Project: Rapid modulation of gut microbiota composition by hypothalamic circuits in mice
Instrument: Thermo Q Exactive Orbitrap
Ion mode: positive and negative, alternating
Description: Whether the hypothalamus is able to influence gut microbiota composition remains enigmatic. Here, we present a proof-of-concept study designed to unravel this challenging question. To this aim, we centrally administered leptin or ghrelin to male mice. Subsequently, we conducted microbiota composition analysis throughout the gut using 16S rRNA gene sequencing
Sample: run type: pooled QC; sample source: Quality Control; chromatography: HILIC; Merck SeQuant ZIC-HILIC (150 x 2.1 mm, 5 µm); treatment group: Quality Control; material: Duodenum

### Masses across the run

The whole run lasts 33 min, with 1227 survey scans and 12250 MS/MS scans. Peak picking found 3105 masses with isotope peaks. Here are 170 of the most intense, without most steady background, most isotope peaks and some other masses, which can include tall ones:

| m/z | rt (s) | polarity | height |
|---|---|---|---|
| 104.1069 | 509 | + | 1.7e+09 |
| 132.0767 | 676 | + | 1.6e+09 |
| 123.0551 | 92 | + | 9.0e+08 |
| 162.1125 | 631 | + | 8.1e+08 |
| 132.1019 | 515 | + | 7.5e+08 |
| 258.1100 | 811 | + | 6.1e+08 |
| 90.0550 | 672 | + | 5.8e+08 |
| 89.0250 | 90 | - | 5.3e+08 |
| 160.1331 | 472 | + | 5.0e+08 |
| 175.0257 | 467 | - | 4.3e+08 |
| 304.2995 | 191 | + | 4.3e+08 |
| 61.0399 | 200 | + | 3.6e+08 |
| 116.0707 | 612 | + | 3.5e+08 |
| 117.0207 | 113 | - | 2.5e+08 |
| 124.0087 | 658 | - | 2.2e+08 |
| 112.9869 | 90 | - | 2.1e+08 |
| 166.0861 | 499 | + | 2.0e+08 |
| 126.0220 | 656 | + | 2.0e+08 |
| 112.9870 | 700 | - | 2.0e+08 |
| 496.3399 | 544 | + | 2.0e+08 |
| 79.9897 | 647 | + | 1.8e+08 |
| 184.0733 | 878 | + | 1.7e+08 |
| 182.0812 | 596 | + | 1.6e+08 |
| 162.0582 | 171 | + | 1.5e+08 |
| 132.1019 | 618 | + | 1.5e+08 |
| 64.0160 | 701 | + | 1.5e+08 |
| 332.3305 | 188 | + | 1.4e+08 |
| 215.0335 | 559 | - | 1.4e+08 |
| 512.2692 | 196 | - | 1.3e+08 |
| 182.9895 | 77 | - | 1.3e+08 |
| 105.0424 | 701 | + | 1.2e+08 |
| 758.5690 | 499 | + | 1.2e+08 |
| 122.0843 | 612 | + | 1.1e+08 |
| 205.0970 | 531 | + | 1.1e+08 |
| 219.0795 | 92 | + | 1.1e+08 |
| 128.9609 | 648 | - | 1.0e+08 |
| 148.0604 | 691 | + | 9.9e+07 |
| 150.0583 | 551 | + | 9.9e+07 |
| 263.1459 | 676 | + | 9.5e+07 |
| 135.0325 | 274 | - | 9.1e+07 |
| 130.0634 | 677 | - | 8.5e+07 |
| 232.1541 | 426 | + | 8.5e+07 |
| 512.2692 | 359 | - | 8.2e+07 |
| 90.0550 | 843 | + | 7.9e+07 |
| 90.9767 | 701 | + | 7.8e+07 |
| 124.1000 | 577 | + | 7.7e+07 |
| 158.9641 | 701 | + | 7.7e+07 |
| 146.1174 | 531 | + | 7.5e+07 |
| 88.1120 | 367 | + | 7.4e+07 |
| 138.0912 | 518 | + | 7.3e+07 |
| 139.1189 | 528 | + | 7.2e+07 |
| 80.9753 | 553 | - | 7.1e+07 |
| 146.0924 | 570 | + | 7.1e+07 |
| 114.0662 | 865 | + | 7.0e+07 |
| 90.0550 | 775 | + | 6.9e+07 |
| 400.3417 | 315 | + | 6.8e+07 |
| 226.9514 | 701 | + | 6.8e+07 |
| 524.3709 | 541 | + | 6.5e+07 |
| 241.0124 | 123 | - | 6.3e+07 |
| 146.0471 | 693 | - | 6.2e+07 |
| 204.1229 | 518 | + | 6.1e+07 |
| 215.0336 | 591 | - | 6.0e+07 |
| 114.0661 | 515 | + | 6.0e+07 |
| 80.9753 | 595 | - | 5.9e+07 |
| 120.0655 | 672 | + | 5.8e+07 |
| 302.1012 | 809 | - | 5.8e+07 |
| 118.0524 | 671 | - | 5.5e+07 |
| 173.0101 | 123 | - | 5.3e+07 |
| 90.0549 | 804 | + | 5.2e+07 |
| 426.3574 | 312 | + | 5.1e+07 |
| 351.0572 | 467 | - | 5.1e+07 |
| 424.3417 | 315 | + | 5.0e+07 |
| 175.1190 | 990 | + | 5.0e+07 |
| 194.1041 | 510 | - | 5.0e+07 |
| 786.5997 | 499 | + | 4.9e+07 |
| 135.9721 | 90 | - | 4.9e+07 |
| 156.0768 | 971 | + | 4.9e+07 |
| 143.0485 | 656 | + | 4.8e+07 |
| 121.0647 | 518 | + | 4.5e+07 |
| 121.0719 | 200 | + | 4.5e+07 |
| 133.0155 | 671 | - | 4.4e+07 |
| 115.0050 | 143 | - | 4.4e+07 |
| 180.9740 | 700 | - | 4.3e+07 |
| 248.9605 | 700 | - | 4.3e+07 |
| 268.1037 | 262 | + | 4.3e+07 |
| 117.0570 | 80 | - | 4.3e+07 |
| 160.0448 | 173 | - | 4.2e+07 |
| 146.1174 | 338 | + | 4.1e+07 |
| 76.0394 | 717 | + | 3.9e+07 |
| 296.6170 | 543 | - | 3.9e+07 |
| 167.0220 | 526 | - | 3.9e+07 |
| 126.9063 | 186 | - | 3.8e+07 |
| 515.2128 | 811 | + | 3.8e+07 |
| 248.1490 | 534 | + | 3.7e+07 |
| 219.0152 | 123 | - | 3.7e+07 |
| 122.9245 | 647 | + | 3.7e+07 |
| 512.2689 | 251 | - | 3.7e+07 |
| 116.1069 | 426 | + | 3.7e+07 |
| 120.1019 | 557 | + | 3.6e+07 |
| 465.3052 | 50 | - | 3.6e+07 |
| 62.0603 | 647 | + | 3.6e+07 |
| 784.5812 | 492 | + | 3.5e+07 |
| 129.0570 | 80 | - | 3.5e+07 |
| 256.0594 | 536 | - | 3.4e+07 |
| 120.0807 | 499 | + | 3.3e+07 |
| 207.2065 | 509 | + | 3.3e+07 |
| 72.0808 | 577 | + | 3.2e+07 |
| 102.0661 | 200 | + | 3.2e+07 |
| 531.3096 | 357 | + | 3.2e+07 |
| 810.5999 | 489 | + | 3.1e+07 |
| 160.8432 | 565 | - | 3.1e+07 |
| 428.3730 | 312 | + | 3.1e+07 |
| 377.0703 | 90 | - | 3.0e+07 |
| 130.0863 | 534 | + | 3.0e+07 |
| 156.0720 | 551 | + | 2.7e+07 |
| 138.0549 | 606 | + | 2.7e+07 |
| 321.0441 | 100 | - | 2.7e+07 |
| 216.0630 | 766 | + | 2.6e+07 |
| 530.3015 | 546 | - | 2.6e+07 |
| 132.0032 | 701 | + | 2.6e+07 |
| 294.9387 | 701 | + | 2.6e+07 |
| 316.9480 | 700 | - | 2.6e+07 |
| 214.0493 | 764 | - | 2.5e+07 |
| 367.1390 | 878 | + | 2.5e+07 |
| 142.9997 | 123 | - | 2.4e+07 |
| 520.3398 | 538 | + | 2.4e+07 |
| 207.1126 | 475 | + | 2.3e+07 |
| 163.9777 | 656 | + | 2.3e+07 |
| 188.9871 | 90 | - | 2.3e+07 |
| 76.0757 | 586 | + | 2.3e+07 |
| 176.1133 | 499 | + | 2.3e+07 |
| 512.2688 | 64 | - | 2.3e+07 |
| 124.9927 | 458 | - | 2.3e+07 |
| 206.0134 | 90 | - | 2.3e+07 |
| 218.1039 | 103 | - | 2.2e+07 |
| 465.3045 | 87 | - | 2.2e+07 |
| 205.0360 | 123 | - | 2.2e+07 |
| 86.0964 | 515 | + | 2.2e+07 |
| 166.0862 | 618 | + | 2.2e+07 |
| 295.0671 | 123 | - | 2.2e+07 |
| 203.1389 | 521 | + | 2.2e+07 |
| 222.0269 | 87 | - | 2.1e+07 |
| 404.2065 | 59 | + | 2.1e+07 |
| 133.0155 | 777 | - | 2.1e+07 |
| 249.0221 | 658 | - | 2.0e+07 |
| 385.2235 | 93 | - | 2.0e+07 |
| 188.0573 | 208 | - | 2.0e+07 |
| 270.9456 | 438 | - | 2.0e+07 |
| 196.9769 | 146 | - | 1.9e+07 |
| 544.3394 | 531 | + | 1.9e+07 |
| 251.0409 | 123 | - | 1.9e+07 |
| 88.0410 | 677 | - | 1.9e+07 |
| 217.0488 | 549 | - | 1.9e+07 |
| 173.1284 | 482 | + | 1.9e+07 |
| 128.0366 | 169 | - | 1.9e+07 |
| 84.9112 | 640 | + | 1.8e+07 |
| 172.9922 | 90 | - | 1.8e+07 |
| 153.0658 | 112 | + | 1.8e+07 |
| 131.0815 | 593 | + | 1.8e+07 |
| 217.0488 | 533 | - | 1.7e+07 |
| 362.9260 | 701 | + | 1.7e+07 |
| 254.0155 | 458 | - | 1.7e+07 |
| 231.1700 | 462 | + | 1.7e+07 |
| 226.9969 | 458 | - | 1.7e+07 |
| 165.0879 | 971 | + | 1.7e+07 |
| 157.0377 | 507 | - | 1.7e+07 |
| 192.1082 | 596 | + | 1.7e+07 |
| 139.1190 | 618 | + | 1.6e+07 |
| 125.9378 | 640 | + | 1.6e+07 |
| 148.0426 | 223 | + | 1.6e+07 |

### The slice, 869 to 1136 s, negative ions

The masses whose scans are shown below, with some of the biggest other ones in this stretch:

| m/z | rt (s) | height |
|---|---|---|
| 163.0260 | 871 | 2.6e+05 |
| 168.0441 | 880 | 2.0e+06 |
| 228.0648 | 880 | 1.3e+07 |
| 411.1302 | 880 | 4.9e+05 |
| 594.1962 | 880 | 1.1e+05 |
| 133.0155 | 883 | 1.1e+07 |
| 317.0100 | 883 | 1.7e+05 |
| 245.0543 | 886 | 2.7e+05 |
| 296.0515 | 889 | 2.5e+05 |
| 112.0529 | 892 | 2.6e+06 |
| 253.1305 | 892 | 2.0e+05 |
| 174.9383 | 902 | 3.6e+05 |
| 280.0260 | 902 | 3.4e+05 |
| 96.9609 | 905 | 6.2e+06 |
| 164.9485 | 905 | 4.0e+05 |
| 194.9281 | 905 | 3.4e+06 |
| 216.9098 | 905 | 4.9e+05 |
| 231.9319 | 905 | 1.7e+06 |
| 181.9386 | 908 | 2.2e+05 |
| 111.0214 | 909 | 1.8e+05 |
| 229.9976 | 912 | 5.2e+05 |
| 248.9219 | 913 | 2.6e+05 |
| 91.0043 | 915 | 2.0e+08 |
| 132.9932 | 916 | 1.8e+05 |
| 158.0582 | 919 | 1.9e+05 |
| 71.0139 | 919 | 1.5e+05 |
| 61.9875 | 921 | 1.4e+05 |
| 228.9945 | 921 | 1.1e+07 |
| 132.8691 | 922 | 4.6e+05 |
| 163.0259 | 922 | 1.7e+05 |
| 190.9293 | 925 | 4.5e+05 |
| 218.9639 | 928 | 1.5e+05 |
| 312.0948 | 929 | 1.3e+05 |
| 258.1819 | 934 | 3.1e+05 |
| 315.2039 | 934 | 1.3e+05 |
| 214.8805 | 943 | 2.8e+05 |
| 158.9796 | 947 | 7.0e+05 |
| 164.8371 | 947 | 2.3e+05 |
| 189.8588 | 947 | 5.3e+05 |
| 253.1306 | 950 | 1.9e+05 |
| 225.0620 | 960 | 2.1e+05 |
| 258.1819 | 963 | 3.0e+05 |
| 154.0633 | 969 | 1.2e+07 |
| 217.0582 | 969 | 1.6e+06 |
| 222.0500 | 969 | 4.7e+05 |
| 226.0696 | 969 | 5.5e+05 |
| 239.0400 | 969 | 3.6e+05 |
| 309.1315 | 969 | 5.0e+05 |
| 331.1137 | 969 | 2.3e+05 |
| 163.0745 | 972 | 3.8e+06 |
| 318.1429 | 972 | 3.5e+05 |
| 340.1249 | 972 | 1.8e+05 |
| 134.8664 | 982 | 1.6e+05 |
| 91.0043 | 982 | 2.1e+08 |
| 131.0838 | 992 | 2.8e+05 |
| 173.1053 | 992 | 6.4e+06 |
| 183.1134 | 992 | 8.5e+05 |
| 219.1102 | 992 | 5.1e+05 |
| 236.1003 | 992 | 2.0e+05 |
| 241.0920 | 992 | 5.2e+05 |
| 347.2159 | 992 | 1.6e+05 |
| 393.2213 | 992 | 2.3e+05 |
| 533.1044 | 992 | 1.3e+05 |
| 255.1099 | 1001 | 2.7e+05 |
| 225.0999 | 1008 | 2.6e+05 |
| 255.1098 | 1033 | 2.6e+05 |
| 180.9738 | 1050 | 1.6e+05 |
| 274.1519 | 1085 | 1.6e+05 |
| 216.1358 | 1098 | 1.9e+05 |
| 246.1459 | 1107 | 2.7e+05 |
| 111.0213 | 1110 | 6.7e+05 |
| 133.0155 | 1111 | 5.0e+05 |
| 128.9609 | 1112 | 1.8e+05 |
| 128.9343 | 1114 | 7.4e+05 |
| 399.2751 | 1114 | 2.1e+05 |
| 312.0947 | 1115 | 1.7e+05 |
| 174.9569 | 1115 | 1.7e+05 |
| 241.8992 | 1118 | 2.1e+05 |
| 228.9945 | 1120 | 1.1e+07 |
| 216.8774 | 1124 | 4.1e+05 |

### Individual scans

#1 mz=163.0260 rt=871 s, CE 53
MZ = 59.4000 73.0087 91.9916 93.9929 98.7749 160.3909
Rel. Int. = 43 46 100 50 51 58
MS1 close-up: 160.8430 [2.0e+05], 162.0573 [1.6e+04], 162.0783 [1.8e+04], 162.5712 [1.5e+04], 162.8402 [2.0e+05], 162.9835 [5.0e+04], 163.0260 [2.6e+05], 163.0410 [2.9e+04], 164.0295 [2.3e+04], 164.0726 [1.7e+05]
Ion formula probably C6H3N4O2-. The spectrum may be mixed.

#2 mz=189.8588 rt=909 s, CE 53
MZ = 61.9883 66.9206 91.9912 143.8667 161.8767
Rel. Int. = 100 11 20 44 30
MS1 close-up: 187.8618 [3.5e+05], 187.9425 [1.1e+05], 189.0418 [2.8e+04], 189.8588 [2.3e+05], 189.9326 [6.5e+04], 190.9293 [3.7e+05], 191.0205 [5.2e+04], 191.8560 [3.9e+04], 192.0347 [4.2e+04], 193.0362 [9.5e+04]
Reads as inorganic or metal-containing ion. A better scan would help confirm this.

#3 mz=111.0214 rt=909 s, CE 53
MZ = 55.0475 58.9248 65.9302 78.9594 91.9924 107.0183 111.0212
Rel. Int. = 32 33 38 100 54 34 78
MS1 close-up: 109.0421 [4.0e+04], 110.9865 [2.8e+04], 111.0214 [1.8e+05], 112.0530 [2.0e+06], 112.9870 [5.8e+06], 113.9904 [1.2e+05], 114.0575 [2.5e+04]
Reads as inorganic or metal-containing ion.

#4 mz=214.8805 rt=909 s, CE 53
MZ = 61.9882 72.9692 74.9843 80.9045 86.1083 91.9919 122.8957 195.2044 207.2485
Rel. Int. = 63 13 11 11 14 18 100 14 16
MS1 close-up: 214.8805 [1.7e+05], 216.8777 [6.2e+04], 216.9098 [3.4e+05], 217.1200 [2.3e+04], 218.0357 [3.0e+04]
Reads as inorganic or metal-containing ion. A better scan would help confirm this.

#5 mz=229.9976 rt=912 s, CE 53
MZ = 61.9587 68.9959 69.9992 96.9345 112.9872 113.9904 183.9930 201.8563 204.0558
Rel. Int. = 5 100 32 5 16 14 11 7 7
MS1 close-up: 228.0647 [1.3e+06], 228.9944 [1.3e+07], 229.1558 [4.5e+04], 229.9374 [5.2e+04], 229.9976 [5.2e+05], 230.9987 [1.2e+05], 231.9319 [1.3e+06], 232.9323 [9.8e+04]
Ion formula probably C4H3F6O4-. What was isolated is the M+1 isotope of that ion.

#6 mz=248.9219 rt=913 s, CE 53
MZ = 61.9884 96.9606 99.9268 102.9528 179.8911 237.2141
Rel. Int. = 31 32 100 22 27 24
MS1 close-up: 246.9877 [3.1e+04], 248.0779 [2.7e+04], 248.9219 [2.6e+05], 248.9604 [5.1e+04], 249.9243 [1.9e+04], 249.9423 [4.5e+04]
Reads as inorganic or metal-containing ion.

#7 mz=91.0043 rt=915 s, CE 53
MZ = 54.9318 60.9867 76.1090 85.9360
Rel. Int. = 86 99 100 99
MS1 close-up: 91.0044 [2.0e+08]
Reads as inorganic or metal-containing ion.

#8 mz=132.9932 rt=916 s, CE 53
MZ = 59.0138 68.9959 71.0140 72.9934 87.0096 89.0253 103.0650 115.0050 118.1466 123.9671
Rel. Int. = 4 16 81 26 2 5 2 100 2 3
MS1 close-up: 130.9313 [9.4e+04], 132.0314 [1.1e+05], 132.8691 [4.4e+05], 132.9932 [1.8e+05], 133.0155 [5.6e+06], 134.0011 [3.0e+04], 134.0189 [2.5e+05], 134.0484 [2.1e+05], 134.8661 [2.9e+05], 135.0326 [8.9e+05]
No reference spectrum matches. Formula: undetermined. Low-mass fragments fit 71.0140 C3H3O2-. The spectrum may be mixed.

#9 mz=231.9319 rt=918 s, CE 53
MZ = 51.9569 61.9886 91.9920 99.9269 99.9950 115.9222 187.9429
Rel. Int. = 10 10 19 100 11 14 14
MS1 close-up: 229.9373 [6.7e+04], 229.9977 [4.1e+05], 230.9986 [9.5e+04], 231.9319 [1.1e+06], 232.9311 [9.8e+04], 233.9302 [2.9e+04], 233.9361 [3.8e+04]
Reads as inorganic or metal-containing ion. A better scan would help confirm this.

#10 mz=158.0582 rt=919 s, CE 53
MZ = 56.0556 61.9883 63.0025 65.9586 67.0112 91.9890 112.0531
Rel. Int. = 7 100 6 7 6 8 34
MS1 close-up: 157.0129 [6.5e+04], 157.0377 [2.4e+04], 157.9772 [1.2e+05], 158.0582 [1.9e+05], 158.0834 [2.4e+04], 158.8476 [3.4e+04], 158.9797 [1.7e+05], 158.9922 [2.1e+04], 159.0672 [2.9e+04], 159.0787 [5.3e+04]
Ion formula probably C3H13NO4P-.

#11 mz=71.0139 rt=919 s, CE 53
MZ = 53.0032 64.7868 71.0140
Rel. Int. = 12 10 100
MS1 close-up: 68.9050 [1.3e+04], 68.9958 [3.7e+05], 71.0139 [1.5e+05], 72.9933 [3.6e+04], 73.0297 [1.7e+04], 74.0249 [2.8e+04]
Ion formula probably C3H3O2-. May be an in-source fragment.
Fragment ions: 71.0140 = C3H3O2- precursor; 53.0032 = C3HO- (H2O lost)

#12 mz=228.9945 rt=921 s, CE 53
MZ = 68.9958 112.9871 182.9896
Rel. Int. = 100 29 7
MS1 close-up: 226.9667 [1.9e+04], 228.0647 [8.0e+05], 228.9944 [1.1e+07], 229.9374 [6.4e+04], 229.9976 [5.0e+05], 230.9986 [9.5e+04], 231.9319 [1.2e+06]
Ion formula probably C4H3F6O4-.
Fragment ions: 182.9896 = C3HF6O2- (CH2O2 lost); 68.9958 = CF3-

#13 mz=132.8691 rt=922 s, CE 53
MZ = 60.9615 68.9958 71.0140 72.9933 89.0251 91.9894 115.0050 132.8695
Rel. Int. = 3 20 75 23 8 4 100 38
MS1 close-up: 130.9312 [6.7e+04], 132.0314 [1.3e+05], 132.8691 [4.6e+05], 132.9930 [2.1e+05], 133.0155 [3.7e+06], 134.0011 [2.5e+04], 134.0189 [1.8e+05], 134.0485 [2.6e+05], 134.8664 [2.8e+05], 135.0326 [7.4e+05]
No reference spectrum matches. Formula: undetermined. The spectrum may be mixed.

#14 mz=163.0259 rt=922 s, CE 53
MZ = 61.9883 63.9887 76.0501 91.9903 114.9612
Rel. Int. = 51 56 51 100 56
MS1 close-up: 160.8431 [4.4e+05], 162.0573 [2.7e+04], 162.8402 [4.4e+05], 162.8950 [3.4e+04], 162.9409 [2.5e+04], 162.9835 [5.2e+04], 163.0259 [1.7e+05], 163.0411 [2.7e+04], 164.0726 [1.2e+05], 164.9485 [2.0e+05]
Ion formula probably C6H3N4O2-. The spectrum may be mixed.

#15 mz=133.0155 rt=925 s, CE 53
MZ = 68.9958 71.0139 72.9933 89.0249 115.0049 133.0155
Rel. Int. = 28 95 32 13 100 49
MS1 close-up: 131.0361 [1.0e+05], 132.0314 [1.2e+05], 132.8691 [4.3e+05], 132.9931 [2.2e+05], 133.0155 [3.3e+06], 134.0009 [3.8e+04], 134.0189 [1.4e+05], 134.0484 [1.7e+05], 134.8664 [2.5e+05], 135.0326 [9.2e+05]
Ion formula probably C5HN4O-. A better scan would help confirm this.

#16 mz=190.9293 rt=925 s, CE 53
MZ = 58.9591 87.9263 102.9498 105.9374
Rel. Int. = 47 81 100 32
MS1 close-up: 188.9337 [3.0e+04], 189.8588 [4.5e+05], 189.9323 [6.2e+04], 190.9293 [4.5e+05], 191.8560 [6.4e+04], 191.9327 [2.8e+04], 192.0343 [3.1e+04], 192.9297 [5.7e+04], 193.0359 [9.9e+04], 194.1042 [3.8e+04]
Reads as inorganic or metal-containing ion.

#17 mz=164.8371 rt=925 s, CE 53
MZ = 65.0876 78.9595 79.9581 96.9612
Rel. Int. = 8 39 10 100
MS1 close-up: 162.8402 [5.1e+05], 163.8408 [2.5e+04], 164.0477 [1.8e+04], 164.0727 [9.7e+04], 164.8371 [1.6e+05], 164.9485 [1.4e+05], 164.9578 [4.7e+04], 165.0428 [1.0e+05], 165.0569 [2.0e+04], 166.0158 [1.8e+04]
Reads as inorganic or metal-containing ion. The spectrum may be mixed.

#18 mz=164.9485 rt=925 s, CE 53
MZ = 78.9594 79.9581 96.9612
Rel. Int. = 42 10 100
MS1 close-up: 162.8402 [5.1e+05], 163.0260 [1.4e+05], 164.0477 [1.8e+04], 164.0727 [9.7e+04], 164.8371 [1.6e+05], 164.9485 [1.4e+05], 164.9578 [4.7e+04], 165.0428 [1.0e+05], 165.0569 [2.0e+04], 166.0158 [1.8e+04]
Reads as inorganic or metal-containing ion. The spectrum may be mixed.

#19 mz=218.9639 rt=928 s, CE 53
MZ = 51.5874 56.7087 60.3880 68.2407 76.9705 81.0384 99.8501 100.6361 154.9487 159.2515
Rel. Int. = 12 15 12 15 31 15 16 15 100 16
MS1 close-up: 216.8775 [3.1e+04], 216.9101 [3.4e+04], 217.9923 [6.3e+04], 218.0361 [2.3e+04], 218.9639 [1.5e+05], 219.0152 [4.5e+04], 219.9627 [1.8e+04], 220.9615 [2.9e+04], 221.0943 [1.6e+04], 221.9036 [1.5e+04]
Ion formula probably C3H7O7S2-. A better scan would help confirm this.
Fragment ions: 154.9487 = C2H3O4S2- (CH2O2 + H2O lost); 76.9705 = CHO2S-

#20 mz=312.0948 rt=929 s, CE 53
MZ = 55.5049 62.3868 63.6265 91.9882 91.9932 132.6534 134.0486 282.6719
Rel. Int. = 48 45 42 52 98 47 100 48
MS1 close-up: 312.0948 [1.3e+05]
Likely Adenosine, Nc1ncnc2c1ncn2C1OC(CO)C(O)C1O or a close isomer (C10H13N5O4, [M+HCOO]-). Much of the strong signal is not assigned to this ion.

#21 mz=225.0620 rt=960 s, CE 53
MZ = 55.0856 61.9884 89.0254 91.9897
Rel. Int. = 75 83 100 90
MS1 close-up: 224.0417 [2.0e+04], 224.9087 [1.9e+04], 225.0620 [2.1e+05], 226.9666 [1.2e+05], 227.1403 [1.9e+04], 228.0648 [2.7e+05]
Ion formula probably C7H13O8-. Another ion of the same compound would help confirm this.
Fragment ions: 89.0254 = C3H5O3-

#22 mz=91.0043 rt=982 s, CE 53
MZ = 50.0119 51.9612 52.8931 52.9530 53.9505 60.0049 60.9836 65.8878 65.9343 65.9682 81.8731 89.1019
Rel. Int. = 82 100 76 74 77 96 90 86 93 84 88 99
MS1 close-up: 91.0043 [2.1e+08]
Reads as inorganic or metal-containing ion.

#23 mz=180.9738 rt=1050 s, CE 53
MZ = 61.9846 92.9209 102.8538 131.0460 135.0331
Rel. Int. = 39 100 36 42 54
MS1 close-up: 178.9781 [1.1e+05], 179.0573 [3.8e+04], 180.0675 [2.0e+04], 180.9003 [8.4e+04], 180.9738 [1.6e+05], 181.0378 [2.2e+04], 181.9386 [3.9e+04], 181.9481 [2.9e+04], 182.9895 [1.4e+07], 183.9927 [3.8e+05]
Reads as inorganic or metal-containing ion.

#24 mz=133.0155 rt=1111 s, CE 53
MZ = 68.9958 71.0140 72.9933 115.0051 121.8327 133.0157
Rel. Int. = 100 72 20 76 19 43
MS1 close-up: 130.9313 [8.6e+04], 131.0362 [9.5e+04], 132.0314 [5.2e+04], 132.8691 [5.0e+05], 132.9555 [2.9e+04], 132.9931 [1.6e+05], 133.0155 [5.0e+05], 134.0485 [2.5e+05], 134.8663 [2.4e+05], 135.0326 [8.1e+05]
Ion formula probably C5HN4O-. A better scan would help confirm this. The spectrum may be mixed.

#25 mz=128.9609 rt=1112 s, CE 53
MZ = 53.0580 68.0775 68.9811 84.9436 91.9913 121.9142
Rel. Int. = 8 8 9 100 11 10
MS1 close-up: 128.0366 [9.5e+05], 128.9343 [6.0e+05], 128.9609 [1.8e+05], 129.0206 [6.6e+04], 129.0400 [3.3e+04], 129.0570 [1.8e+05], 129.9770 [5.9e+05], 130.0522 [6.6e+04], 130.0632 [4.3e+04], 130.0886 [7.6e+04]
Reads as inorganic or metal-containing ion. The spectrum may be mixed.

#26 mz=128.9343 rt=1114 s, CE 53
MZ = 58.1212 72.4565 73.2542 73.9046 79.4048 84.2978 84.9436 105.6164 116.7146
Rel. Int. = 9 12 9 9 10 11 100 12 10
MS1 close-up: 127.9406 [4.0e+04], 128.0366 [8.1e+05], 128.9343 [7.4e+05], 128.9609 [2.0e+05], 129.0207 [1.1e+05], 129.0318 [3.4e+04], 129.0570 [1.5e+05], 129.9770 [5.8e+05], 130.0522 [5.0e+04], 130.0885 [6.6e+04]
Reads as inorganic or metal-containing ion. A better scan would help confirm this.

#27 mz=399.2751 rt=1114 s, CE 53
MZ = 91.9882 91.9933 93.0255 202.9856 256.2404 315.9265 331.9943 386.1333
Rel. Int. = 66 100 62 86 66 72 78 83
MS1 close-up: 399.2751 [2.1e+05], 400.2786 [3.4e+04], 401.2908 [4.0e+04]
Ion formula probably C22H39O6-. Much of the strong signal is not assigned to this ion.

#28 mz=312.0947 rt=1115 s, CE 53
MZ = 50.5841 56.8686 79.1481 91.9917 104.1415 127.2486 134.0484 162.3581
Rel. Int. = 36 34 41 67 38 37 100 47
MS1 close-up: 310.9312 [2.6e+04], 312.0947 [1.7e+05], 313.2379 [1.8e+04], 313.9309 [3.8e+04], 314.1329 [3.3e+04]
Ion formula probably C11H14N5O6-. Much of the strong signal is not assigned to this ion.

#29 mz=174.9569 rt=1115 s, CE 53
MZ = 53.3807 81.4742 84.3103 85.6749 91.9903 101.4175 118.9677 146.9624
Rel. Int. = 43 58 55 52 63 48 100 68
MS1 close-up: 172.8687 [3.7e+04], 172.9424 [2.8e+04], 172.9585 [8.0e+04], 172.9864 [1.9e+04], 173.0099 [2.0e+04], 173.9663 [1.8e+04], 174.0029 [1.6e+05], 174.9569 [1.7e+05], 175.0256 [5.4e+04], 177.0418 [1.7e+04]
Reads as inorganic or metal-containing ion. A better scan would help confirm this.

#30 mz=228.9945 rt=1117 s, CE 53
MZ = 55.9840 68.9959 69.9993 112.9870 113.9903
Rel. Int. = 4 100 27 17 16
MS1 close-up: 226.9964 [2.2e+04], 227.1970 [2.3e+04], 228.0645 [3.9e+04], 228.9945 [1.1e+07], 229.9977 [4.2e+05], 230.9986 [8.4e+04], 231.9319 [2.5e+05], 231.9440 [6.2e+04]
Ion formula probably C4H3F6O4-. A better scan would help confirm this.
Fragment ions: 68.9959 = CF3-

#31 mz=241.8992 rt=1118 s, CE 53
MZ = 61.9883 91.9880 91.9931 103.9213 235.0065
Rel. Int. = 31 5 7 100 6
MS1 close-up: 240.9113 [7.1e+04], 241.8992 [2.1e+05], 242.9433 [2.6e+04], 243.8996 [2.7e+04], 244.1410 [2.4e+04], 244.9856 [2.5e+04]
Reads as inorganic or metal-containing ion. A better scan would help confirm this.

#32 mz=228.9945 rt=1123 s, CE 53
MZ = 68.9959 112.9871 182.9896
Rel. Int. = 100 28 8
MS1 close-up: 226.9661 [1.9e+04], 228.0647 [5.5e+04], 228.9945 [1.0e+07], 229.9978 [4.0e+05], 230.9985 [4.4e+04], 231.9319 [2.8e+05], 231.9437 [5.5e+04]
Ion formula probably C4H3F6O4-.
Fragment ions: 182.9896 = C3HF6O2- (CH2O2 lost); 68.9959 = CF3-

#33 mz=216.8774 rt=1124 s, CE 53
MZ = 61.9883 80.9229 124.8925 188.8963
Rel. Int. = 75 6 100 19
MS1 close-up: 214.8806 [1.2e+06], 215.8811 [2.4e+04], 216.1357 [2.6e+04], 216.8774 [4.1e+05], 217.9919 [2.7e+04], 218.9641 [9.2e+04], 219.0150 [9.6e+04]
Reads as inorganic or metal-containing ion.

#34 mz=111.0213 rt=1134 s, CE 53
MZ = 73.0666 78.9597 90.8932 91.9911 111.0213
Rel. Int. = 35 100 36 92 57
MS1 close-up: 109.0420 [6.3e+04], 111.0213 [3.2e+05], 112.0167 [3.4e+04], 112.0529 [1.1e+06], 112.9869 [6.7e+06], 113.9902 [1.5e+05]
Reads as inorganic or metal-containing ion.

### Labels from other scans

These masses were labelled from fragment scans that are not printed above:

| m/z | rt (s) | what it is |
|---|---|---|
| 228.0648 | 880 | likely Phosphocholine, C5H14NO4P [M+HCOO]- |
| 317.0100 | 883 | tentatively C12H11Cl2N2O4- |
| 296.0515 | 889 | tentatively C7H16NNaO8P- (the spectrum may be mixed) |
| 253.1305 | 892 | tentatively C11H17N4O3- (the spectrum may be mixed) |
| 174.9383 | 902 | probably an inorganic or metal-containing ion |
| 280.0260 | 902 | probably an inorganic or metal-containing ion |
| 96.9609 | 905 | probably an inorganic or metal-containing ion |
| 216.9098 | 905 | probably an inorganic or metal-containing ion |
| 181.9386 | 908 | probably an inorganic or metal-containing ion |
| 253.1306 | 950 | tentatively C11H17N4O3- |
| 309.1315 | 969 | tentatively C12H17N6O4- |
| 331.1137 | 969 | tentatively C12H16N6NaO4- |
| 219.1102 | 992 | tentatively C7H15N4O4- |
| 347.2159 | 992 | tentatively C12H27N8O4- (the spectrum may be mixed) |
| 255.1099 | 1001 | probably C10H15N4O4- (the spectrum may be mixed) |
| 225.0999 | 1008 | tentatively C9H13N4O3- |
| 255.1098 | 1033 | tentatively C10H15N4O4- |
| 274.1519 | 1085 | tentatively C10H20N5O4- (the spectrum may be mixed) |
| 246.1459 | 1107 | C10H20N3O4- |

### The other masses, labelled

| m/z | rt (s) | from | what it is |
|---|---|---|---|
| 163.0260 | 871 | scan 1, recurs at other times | tentatively C6H3N4O2- (the spectrum may be mixed) (perhaps background, or a peak's tail) |
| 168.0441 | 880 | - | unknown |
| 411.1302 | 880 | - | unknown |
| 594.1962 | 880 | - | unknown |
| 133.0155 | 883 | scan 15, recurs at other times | tentatively C5HN4O- (perhaps background, or a peak's tail) |
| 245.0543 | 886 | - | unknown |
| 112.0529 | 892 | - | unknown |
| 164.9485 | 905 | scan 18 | probably an inorganic or metal-containing ion |
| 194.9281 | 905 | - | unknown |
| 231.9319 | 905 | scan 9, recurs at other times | probably an inorganic or metal-containing ion (perhaps background, or a peak's tail) |
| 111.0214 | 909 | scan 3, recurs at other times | probably an inorganic or metal-containing ion (perhaps background, or a peak's tail) |
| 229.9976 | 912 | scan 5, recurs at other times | perhaps an isotope peak of C4H3F6O4- (perhaps background, or a peak's tail) |
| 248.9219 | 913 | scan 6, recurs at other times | probably an inorganic or metal-containing ion (perhaps background, or a peak's tail) |
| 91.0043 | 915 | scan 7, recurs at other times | probably an inorganic or metal-containing ion (perhaps background, or a peak's tail) |
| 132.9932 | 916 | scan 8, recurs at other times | unknown (perhaps background, or a peak's tail) |
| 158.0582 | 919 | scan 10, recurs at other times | tentatively C3H13NO4P- (perhaps background, or a peak's tail) |
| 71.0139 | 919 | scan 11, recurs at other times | tentatively C3H3O2- (perhaps background, or a peak's tail) |
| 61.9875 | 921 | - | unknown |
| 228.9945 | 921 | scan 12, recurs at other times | tentatively C4H3F6O4- (perhaps background, or a peak's tail) |
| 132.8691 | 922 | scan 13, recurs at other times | unknown (perhaps background, or a peak's tail) |
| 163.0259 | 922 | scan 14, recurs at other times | tentatively C6H3N4O2- (the spectrum may be mixed) (perhaps background, or a peak's tail) |
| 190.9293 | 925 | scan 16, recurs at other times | probably an inorganic or metal-containing ion (perhaps background, or a peak's tail) |
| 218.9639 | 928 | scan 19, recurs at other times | tentatively C3H7O7S2- (perhaps background, or a peak's tail) |
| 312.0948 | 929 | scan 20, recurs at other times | likely Adenosine or an isomer, C10H13N5O4 [M+HCOO]- (the spectrum may be mixed) (perhaps background, or a peak's tail) |
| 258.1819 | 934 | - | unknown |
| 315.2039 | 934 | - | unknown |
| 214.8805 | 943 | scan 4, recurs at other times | probably an inorganic or metal-containing ion (perhaps background, or a peak's tail) |
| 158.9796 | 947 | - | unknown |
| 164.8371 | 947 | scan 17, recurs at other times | probably an inorganic or metal-containing ion (perhaps background, or a peak's tail) |
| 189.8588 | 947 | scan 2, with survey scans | probably an isotope peak of 187.8618 |
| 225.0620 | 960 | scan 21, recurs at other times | tentatively C7H13O8- (perhaps background, or a peak's tail) |
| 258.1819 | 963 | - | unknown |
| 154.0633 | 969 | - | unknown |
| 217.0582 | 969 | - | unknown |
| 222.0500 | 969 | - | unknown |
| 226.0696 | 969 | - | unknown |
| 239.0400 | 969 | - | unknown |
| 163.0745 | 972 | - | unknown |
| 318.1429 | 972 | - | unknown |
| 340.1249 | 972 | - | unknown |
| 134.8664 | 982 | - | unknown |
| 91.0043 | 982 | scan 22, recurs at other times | probably an inorganic or metal-containing ion (perhaps background, or a peak's tail) |
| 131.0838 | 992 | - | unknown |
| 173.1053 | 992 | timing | probably [M-H]- of the molecule that gives 219.1102 (tentatively C6H14N4O2) |
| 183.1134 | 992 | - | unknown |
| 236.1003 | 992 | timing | probably [M+NO3]- of the molecule that gives 219.1102 (tentatively C6H14N4O2) |
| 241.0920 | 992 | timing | probably [M-H+HCOONa]- of the molecule that gives 219.1102 (tentatively C6H14N4O2) |
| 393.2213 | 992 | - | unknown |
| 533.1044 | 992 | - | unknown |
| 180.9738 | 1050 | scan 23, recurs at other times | probably an inorganic or metal-containing ion (perhaps background, or a peak's tail) |
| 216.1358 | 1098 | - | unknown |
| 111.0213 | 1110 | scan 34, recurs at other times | probably an inorganic or metal-containing ion (perhaps background, or a peak's tail) |
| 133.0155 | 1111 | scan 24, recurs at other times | tentatively C5HN4O- (the spectrum may be mixed) (perhaps background, or a peak's tail) |
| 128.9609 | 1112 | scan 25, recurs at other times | probably an inorganic or metal-containing ion (perhaps background, or a peak's tail) |
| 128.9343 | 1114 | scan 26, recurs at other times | probably an inorganic or metal-containing ion (perhaps background, or a peak's tail) |
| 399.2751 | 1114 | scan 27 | tentatively C22H39O6- (the spectrum may be mixed) |
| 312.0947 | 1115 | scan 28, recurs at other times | tentatively C11H14N5O6- (the spectrum may be mixed) (perhaps background, or a peak's tail) |
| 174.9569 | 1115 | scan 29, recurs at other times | probably an inorganic or metal-containing ion (perhaps background, or a peak's tail) |
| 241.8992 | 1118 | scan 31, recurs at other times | probably an inorganic or metal-containing ion (perhaps background, or a peak's tail) |
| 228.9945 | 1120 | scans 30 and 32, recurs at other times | tentatively C4H3F6O4- (perhaps background, or a peak's tail) |
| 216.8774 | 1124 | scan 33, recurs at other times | probably an inorganic or metal-containing ion (perhaps background, or a peak's tail) |

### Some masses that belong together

- At 992 s, 4 masses probably come from one molecule, C6H14N4O2: 219.1102 [M+HCOO]-, 173.1053 [M-H]-, 236.1003 [M+NO3]- and 241.0920 [M-H+HCOONa]-.